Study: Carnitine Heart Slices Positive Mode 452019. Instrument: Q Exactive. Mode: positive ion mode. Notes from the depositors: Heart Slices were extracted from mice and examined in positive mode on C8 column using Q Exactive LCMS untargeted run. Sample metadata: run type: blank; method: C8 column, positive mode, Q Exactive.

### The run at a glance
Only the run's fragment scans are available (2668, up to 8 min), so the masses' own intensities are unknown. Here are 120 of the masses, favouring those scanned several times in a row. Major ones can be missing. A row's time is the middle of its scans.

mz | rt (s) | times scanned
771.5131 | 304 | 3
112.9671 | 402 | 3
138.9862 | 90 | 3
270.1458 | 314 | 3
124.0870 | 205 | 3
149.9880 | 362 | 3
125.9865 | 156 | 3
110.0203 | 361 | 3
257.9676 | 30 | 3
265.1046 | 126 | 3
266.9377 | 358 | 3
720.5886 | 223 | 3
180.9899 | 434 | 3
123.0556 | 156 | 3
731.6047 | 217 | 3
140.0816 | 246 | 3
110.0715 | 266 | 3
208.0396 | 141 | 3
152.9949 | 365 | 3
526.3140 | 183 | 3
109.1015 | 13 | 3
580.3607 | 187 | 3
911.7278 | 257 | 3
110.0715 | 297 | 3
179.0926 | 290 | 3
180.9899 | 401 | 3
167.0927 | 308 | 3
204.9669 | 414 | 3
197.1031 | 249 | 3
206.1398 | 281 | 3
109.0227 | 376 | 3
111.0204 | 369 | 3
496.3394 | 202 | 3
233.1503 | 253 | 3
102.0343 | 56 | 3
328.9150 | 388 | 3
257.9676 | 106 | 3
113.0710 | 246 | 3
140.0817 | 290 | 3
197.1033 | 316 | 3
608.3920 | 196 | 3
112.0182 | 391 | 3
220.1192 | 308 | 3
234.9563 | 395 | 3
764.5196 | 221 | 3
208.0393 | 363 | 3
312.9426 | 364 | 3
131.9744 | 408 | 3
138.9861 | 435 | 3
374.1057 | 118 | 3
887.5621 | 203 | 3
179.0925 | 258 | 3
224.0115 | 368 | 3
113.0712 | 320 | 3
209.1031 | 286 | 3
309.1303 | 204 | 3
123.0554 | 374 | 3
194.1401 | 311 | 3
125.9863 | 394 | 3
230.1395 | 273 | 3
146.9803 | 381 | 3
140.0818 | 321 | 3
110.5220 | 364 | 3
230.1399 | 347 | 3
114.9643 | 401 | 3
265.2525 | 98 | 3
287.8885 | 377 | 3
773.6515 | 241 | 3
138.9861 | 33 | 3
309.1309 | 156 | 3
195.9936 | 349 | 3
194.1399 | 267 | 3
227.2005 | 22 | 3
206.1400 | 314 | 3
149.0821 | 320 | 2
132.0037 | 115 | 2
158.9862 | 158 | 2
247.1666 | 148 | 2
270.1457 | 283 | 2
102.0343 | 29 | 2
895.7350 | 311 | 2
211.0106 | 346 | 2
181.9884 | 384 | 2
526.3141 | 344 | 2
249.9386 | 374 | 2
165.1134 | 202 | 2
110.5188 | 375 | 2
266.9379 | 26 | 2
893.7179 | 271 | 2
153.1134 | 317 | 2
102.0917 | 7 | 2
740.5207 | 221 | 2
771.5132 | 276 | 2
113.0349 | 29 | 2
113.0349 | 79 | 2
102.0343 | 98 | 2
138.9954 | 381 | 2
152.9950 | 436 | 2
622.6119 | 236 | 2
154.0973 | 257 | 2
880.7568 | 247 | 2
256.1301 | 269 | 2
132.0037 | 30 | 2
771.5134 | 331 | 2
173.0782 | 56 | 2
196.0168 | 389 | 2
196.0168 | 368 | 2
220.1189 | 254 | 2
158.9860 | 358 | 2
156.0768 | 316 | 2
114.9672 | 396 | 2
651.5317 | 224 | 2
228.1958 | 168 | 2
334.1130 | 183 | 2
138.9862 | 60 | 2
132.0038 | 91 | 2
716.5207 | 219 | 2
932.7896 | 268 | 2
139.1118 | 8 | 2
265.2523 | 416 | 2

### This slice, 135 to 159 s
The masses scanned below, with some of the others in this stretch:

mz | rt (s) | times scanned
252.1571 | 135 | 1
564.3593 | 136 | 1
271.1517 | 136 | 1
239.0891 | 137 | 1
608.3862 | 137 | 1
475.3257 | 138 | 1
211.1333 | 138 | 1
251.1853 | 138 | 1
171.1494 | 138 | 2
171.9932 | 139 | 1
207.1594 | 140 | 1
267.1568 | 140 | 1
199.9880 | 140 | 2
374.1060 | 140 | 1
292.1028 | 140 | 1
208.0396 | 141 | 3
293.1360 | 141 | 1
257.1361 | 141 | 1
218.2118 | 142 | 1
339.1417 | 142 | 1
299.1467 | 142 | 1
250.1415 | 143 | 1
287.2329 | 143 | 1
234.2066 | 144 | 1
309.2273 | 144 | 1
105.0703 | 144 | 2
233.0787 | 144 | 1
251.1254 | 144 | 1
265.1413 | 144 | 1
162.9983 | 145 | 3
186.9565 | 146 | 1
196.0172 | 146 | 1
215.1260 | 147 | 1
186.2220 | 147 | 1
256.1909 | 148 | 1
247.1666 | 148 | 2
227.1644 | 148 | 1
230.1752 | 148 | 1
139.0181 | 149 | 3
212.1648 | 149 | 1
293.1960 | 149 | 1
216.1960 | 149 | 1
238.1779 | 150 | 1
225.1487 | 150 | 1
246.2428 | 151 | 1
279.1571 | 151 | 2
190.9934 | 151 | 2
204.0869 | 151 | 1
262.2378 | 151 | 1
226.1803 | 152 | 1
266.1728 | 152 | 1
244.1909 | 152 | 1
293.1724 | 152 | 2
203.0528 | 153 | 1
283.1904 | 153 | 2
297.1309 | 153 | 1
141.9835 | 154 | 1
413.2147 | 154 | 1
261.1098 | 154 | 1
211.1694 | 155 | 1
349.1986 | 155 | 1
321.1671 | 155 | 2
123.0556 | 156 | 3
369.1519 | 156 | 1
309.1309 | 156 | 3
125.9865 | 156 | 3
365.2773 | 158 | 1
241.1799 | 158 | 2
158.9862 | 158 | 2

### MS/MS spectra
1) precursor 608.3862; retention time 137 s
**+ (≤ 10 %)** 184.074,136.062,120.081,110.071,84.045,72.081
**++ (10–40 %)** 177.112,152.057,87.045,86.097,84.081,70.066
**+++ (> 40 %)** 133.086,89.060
Ion formula probably C26H58NO14+.
Fragment ions: m/z 177.112 C8H17O4+; m/z 133.086 C6H13O3+; m/z 89.060 C4H9O2+; m/z 87.045 C4H7O2+

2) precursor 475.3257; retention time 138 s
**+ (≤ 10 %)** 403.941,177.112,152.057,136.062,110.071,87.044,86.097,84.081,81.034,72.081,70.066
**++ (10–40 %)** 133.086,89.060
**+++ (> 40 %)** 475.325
Fragments with one fitting formula: 110.071 C5H8N3+, 89.060 C4H9O2+, 87.044 C4H7O2+, 86.097 C5H12N+, 84.081 C5H10N+, 81.034 C5H5O+, 72.081 C4H10N+, 70.066 C4H8N+. Commonly read as 89.060 (polyethylene glycol unit), 84.081 (lysine or pipecolate immonium), 70.066 (proline immonium), though other structures fit.

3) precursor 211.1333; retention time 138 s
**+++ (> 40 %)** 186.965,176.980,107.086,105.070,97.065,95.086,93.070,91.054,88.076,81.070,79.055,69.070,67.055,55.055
Fragments with one fitting formula: 107.086 C8H11+, 105.070 C8H9+, 97.065 C6H9O+, 95.086 C7H11+, 93.070 C7H9+, 91.054 C7H7+, 88.076 C4H10NO+, 81.070 C6H9+, 79.055 C6H7+, 69.070 C5H9+, 67.055 C5H7+, 55.055 C4H7+. Commonly read as 91.054 (benzyl or tropylium), though other structures fit.

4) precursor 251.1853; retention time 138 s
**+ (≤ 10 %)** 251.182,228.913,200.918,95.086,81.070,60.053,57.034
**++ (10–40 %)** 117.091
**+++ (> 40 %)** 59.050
Tentatively Tetrapropylene glycol, CC(O)COC(C)COC(C)COC(C)CO (C12H26O5, [M+H]+).
Fragment ions: m/z 117.091 C6H13O2+; m/z 59.050 C3H7O+; m/z 57.034 C3H5O+
Chance of each structure for C12H26O5 [M+H]+: 0.50 Tetrapropylene glycol, CC(O)COC(C)COC(C)COC(C)CO; 0.07 CC(O)COCC(C)OC(C)COCC(C)O; 0.06 1-[2-[2-(2-hydroxypropoxy)propoxy]propoxy]propan-2-ol, CC(O)COCC(C)OCC(C)OCC(C)O; 0.04 3-[3-[3-(3-hydroxypropoxy)propoxy]propoxy]propan-1-ol, OCCCOCCCOCCCOCCCO; 0.33 not listed

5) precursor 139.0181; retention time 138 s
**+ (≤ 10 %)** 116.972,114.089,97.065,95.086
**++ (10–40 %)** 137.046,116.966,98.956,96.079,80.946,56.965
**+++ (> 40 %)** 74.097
Reads as inorganic or metal-containing ion. A better scan would help confirm this.

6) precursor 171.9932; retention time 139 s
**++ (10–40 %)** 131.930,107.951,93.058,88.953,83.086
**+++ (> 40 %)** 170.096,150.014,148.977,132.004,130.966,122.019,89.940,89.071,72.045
Reads as inorganic or metal-containing ion. A better scan would help confirm this.

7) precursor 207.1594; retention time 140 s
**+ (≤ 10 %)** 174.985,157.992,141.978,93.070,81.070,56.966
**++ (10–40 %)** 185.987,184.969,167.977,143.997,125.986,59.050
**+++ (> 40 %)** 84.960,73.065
Ion formula probably C10H23O4+. A better scan would help confirm this. Much of the strong signal is not assigned to this ion.

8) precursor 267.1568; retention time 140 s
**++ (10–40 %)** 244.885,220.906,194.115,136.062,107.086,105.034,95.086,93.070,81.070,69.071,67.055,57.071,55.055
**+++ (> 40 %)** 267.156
Ion formula probably C13H24NaO4+. A better scan would help confirm this.
Fragment ions: m/z 267.156 C13H24NaO4+ precursor; m/z 107.086 C8H11+; m/z 105.034 C7H5O+; m/z 95.086 C7H11+; m/z 93.070 C7H9+; m/z 81.070 C6H9+; m/z 69.071 C5H9+; m/z 67.055 C5H7+; m/z 57.071 C4H9+; m/z 55.055 C4H7+

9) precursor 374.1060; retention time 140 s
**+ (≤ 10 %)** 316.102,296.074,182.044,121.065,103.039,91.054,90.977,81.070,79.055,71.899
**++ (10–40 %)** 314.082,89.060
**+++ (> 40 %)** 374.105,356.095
Likely formula C13H21NO10 ([M+Na]+, ion C13H21NNaO10+). A better scan would help confirm this.
Fragment ions: m/z 374.105 C13H21NNaO10+ precursor; m/z 356.095 C13H19NNaO9+; m/z 316.102 C11H19NNaO8+; m/z 296.074 C11H15NNaO7+; m/z 182.044 C6H9NNaO4+; m/z 121.065 C8H9O+; m/z 103.039 C4H7O3+; m/z 91.054 C7H7+; m/z 89.060 C4H9O2+; m/z 81.070 C6H9+; m/z 79.055 C6H7+
Chance of each structure for C13H21NO10 [M+Na]+: 0.11 N-Acetyl-9-O-acetylneuraminic acid, CC(=O)NC1C(O)CC(O)(C(=O)O)OC1C(O)C(O)COC(C)=O; 0.05 CC(=O)NC1C(OC(C)=O)CC(O)(C(=O)O)OC1C(O)C(O)CO; 0.04 7-O-Acetyl-N-acetylneuraminic acid, CC(=O)NC1C(O)CC(O)(C(=O)O)OC1C(OC(C)=O)C(O)CO; 0.80 not listed

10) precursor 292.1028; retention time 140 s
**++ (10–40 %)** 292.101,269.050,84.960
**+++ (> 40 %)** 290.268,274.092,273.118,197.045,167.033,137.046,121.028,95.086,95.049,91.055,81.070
Likely formula C11H17NO8 ([M+H]+, ion C11H18NO8+).
Fragment ions: m/z 292.101 C11H18NO8+ precursor; m/z 274.092 C11H16NO7+; m/z 197.045 C9H9O5+; m/z 167.033 C8H7O4+; m/z 137.046 C4H9O5+; m/z 121.028 C7H5O2+; m/z 95.086 C7H11+; m/z 95.049 C6H7O+; m/z 91.055 C7H7+; m/z 81.070 C6H9+
Chance of each structure: 0.34 5-N-Acetyl-2-deoxy-2,3-didehydro-neuraminic acid, CC(=O)NC1C(O)C=C(C(=O)O)OC1C(O)C(O)CO as [M+H]+; 0.07 N-acetylneuraminate, CC(=O)NC1C(O)CC(O)(C(=O)O)OC1C(O)C(O)CO as [M+H-H2O]+; 0.06 CC(=O)NC1C2CC(O)(OC1C(O)C(O)CO)C(=O)O2 as [M+H]+; 0.05 CC(=O)NC1C=C(C(=O)O)OC(C(O)C(O)CO)C1O as [M+H]+; 0.03 N-acetyl-2,7-anhydro-alpha-neuraminic acid, CC(=O)NC1C(O)CC2(C(=O)O)OC(C(O)CO)C1O2 as [M+H]+; 0.45 not listed

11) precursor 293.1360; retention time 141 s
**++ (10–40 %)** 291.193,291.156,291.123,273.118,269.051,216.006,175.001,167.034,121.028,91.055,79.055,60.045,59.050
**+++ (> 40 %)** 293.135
Fragments with one fitting formula: 91.055 C7H7+, 79.055 C6H7+, 60.045 C2H6NO+, 59.050 C3H7O+. Commonly read as 91.055 (benzyl or tropylium), though other structures fit.

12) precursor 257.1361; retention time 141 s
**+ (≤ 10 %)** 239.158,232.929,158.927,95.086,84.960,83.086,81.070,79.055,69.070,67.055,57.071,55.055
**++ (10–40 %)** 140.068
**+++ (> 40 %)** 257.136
Fragments with one fitting formula: 95.086 C7H11+, 83.086 C6H11+, 81.070 C6H9+, 79.055 C6H7+, 69.070 C5H9+, 67.055 C5H7+, 57.071 C4H9+, 55.055 C4H7+.

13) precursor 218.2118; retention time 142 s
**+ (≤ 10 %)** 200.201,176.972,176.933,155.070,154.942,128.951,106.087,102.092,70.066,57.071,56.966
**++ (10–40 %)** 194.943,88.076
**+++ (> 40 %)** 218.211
The ion is C12H28NO2+.

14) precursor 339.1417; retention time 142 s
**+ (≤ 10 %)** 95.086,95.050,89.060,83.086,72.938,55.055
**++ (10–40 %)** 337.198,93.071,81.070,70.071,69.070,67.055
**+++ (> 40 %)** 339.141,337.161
Ion formula probably C15H24NaO7+. This ion alone may not settle the call.
Fragment ions: m/z 339.141 C15H24NaO7+ precursor; m/z 95.086 C7H11+; m/z 95.050 C6H7O+; m/z 93.071 C7H9+; m/z 89.060 C4H9O2+; m/z 83.086 C6H11+; m/z 81.070 C6H9+; m/z 69.070 C5H9+; m/z 67.055 C5H7+; m/z 55.055 C4H7+

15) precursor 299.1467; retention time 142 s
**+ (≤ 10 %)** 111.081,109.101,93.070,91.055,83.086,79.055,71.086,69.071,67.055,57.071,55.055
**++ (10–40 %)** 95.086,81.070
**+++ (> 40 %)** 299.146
Fragments with one fitting formula: 109.101 C8H13+, 95.086 C7H11+, 93.070 C7H9+, 91.055 C7H7+, 83.086 C6H11+, 81.070 C6H9+, 79.055 C6H7+, 71.086 C5H11+, 69.071 C5H9+, 67.055 C5H7+, 57.071 C4H9+, 55.055 C4H7+. Commonly read as 91.055 (benzyl or tropylium), though other structures fit.

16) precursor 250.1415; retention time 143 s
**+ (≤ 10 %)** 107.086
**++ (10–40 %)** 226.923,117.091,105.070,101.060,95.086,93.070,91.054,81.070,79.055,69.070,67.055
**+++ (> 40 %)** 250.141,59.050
Fragments with one fitting formula: 107.086 C8H11+, 101.060 C5H9O2+, 95.086 C7H11+, 93.070 C7H9+, 81.070 C6H9+, 79.055 C6H7+, 69.070 C5H9+, 67.055 C5H7+, 59.050 C3H7O+.

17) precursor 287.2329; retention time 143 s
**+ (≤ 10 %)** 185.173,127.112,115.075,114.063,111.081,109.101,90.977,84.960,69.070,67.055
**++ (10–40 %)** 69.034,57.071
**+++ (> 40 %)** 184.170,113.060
Ion formula probably C15H31N2O3+.
Fragment ions: m/z 184.170 C11H22NO+; m/z 127.112 C8H15O+; m/z 115.075 C6H11O2+; m/z 113.060 C6H9O2+; m/z 111.081 C7H11O+; m/z 109.101 C8H13+; m/z 69.070 C5H9+; m/z 69.034 C4H5O+; m/z 67.055 C5H7+; m/z 57.071 C4H9+

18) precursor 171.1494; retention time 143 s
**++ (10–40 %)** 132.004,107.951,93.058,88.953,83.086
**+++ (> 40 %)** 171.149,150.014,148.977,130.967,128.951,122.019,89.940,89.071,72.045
Ion formula probably C9H19N2O+. A better scan would help confirm this. Much of the strong signal is not assigned to this ion.

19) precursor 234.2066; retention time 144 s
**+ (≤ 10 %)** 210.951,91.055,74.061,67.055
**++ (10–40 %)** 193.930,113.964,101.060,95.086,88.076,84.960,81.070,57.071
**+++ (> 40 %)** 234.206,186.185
Ion formula probably C12H28NO3+. This ion alone may not settle the call.
Fragment ions: m/z 234.206 C12H28NO3+ precursor; m/z 186.185 C11H24NO+; m/z 101.060 C5H9O2+; m/z 95.086 C7H11+; m/z 91.055 C7H7+; m/z 88.076 C4H10NO+; m/z 81.070 C6H9+; m/z 74.061 C3H8NO+; m/z 67.055 C5H7+; m/z 57.071 C4H9+

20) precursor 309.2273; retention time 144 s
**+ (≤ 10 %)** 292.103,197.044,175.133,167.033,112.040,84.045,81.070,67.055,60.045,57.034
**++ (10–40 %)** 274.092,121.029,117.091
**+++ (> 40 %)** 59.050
[M+H]+ of C15H32O6; a weak lead is PPG (5), CC(O)COC(C)COC(C)COC(C)COC(C)CO or something close to it.
Fragment ions: m/z 175.133 C9H19O3+; m/z 117.091 C6H13O2+; m/z 81.070 C6H9+; m/z 67.055 C5H7+; m/z 59.050 C3H7O+; m/z 57.034 C3H5O+
Chance of each structure for C15H32O6 [M+H]+: 0.45 PPG (5), CC(O)COC(C)COC(C)COC(C)COC(C)CO; 0.18 CC(O)COC(C)COCC(C)OCC(C)OCC(C)O; 0.37 not listed

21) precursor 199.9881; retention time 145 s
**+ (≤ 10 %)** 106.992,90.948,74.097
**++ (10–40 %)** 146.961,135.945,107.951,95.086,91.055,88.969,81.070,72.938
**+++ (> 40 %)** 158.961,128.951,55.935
Likely iron adduct ion: FeC5H8N2O3+.

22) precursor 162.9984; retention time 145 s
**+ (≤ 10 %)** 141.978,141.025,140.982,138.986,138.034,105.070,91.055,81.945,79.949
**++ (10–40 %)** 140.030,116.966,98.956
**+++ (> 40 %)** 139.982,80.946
Reads as inorganic or metal-containing ion. A better scan would help confirm this.

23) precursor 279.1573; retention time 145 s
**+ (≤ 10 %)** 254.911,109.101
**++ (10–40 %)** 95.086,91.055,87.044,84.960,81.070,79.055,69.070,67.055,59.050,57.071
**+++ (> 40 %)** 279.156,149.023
Fragments with one fitting formula: 109.101 C8H13+, 95.086 C7H11+, 87.044 C4H7O2+, 81.070 C6H9+, 79.055 C6H7+, 69.070 C5H9+, 67.055 C5H7+, 59.050 C3H7O+, 57.071 C4H9+. Tentative formulas, best first: C16H23O4+ 0.24. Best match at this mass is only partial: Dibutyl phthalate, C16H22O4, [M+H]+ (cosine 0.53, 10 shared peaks).

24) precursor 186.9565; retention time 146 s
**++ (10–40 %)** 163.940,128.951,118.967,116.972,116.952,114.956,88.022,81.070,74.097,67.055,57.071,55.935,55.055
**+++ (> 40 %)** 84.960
Reads as inorganic or metal-containing ion.

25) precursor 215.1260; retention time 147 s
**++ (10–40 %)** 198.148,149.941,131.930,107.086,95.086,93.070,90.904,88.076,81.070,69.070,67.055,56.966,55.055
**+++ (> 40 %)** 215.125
Ion formula probably C9H20NaO4+. The call may need more than this one scan.
Fragment ions: m/z 215.125 C9H20NaO4+ precursor; m/z 107.086 C8H11+; m/z 95.086 C7H11+; m/z 93.070 C7H9+; m/z 81.070 C6H9+; m/z 69.070 C5H9+; m/z 67.055 C5H7+; m/z 55.055 C4H7+

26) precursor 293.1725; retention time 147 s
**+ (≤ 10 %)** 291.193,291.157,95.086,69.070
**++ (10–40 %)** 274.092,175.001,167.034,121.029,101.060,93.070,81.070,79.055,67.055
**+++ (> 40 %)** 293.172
Fragments with one fitting formula: 101.060 C5H9O2+, 95.086 C7H11+, 93.070 C7H9+, 81.070 C6H9+, 79.055 C6H7+, 69.070 C5H9+, 67.055 C5H7+.

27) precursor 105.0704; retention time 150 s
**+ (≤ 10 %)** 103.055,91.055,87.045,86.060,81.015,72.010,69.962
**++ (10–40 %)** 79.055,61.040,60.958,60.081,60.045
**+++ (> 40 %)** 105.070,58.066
The ion is C8H9+. A better scan would help confirm this.

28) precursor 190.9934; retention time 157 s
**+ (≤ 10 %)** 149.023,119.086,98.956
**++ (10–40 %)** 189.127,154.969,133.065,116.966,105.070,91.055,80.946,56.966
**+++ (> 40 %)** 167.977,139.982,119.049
Reads as inorganic or metal-containing ion. A better scan would help confirm this.

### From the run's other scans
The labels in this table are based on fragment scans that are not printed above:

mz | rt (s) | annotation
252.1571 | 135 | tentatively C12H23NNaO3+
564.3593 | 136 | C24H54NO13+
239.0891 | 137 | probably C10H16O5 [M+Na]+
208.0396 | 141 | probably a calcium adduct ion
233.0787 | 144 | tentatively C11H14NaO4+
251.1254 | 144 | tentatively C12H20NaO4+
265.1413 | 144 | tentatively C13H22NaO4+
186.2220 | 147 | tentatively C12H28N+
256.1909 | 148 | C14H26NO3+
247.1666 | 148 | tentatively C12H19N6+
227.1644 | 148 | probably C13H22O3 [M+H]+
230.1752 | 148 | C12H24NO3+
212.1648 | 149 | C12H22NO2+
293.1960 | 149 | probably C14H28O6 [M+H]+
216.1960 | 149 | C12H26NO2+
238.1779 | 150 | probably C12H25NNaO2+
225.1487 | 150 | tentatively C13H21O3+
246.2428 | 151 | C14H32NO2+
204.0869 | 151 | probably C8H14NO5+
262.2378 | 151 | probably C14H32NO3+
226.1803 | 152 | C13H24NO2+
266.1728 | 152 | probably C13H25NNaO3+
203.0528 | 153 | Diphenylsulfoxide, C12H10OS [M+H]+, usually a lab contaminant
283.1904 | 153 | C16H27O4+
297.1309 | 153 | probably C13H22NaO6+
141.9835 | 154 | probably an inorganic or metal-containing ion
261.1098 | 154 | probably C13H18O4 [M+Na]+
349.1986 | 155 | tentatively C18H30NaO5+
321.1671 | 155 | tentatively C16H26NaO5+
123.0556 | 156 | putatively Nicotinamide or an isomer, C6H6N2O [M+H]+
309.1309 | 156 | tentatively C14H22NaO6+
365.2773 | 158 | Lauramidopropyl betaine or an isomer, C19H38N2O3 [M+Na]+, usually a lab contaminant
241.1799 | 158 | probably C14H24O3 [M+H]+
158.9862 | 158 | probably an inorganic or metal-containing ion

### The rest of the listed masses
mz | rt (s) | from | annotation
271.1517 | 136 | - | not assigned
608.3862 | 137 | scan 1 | tentatively C26H58NO14+
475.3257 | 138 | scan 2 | not assigned
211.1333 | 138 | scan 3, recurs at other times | not assigned (perhaps background, or a peak's tail)
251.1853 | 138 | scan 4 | tentatively Tetrapropylene glycol, C12H26O5 [M+H]+, usually a lab contaminant
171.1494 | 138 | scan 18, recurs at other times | tentatively C9H19N2O+ (the spectrum may be mixed) (perhaps background, or a peak's tail)
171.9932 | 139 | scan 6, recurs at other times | probably an inorganic or metal-containing ion (perhaps background, or a peak's tail)
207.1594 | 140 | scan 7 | tentatively C10H23O4+ (the spectrum may be mixed)
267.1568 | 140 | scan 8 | tentatively C13H24NaO4+
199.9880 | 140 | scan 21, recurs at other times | probably an iron adduct ion (perhaps background, or a peak's tail)
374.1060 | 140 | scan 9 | probably C13H21NO10 [M+Na]+
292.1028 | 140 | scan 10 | probably C11H17NO8 [M+H]+
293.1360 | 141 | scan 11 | not assigned
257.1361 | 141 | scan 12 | not assigned
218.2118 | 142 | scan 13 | probably C12H28NO2+
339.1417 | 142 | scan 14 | tentatively C15H24NaO7+
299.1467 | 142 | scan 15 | not assigned
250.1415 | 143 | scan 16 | not assigned
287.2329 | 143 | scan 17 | tentatively C15H31N2O3+
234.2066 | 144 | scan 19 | tentatively C12H28NO3+
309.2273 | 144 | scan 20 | tentatively PPG (5) or an isomer, C15H32O6 [M+H]+, usually a lab contaminant
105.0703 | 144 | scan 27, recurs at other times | probably C8H9+ (perhaps background, or a peak's tail)
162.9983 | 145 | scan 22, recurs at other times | probably an inorganic or metal-containing ion (perhaps background, or a peak's tail)
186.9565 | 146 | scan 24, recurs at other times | probably an inorganic or metal-containing ion (perhaps background, or a peak's tail)
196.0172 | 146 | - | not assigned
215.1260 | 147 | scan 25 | tentatively C9H20NaO4+
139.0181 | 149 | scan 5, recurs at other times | probably an inorganic or metal-containing ion (perhaps background, or a peak's tail)
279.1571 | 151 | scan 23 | not assigned
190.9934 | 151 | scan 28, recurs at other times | probably an inorganic or metal-containing ion (perhaps background, or a peak's tail)
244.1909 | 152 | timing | probably [M+NH4]+ of the molecule that gives 227.1644 (C13H22O3)
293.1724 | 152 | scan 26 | not assigned
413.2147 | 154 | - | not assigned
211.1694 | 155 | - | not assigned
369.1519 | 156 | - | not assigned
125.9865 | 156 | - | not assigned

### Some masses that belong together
- At 148 s, 2 masses probably come from one molecule, C13H22O3: 227.1644 [M+H]+ and 244.1909 [M+NH4]+.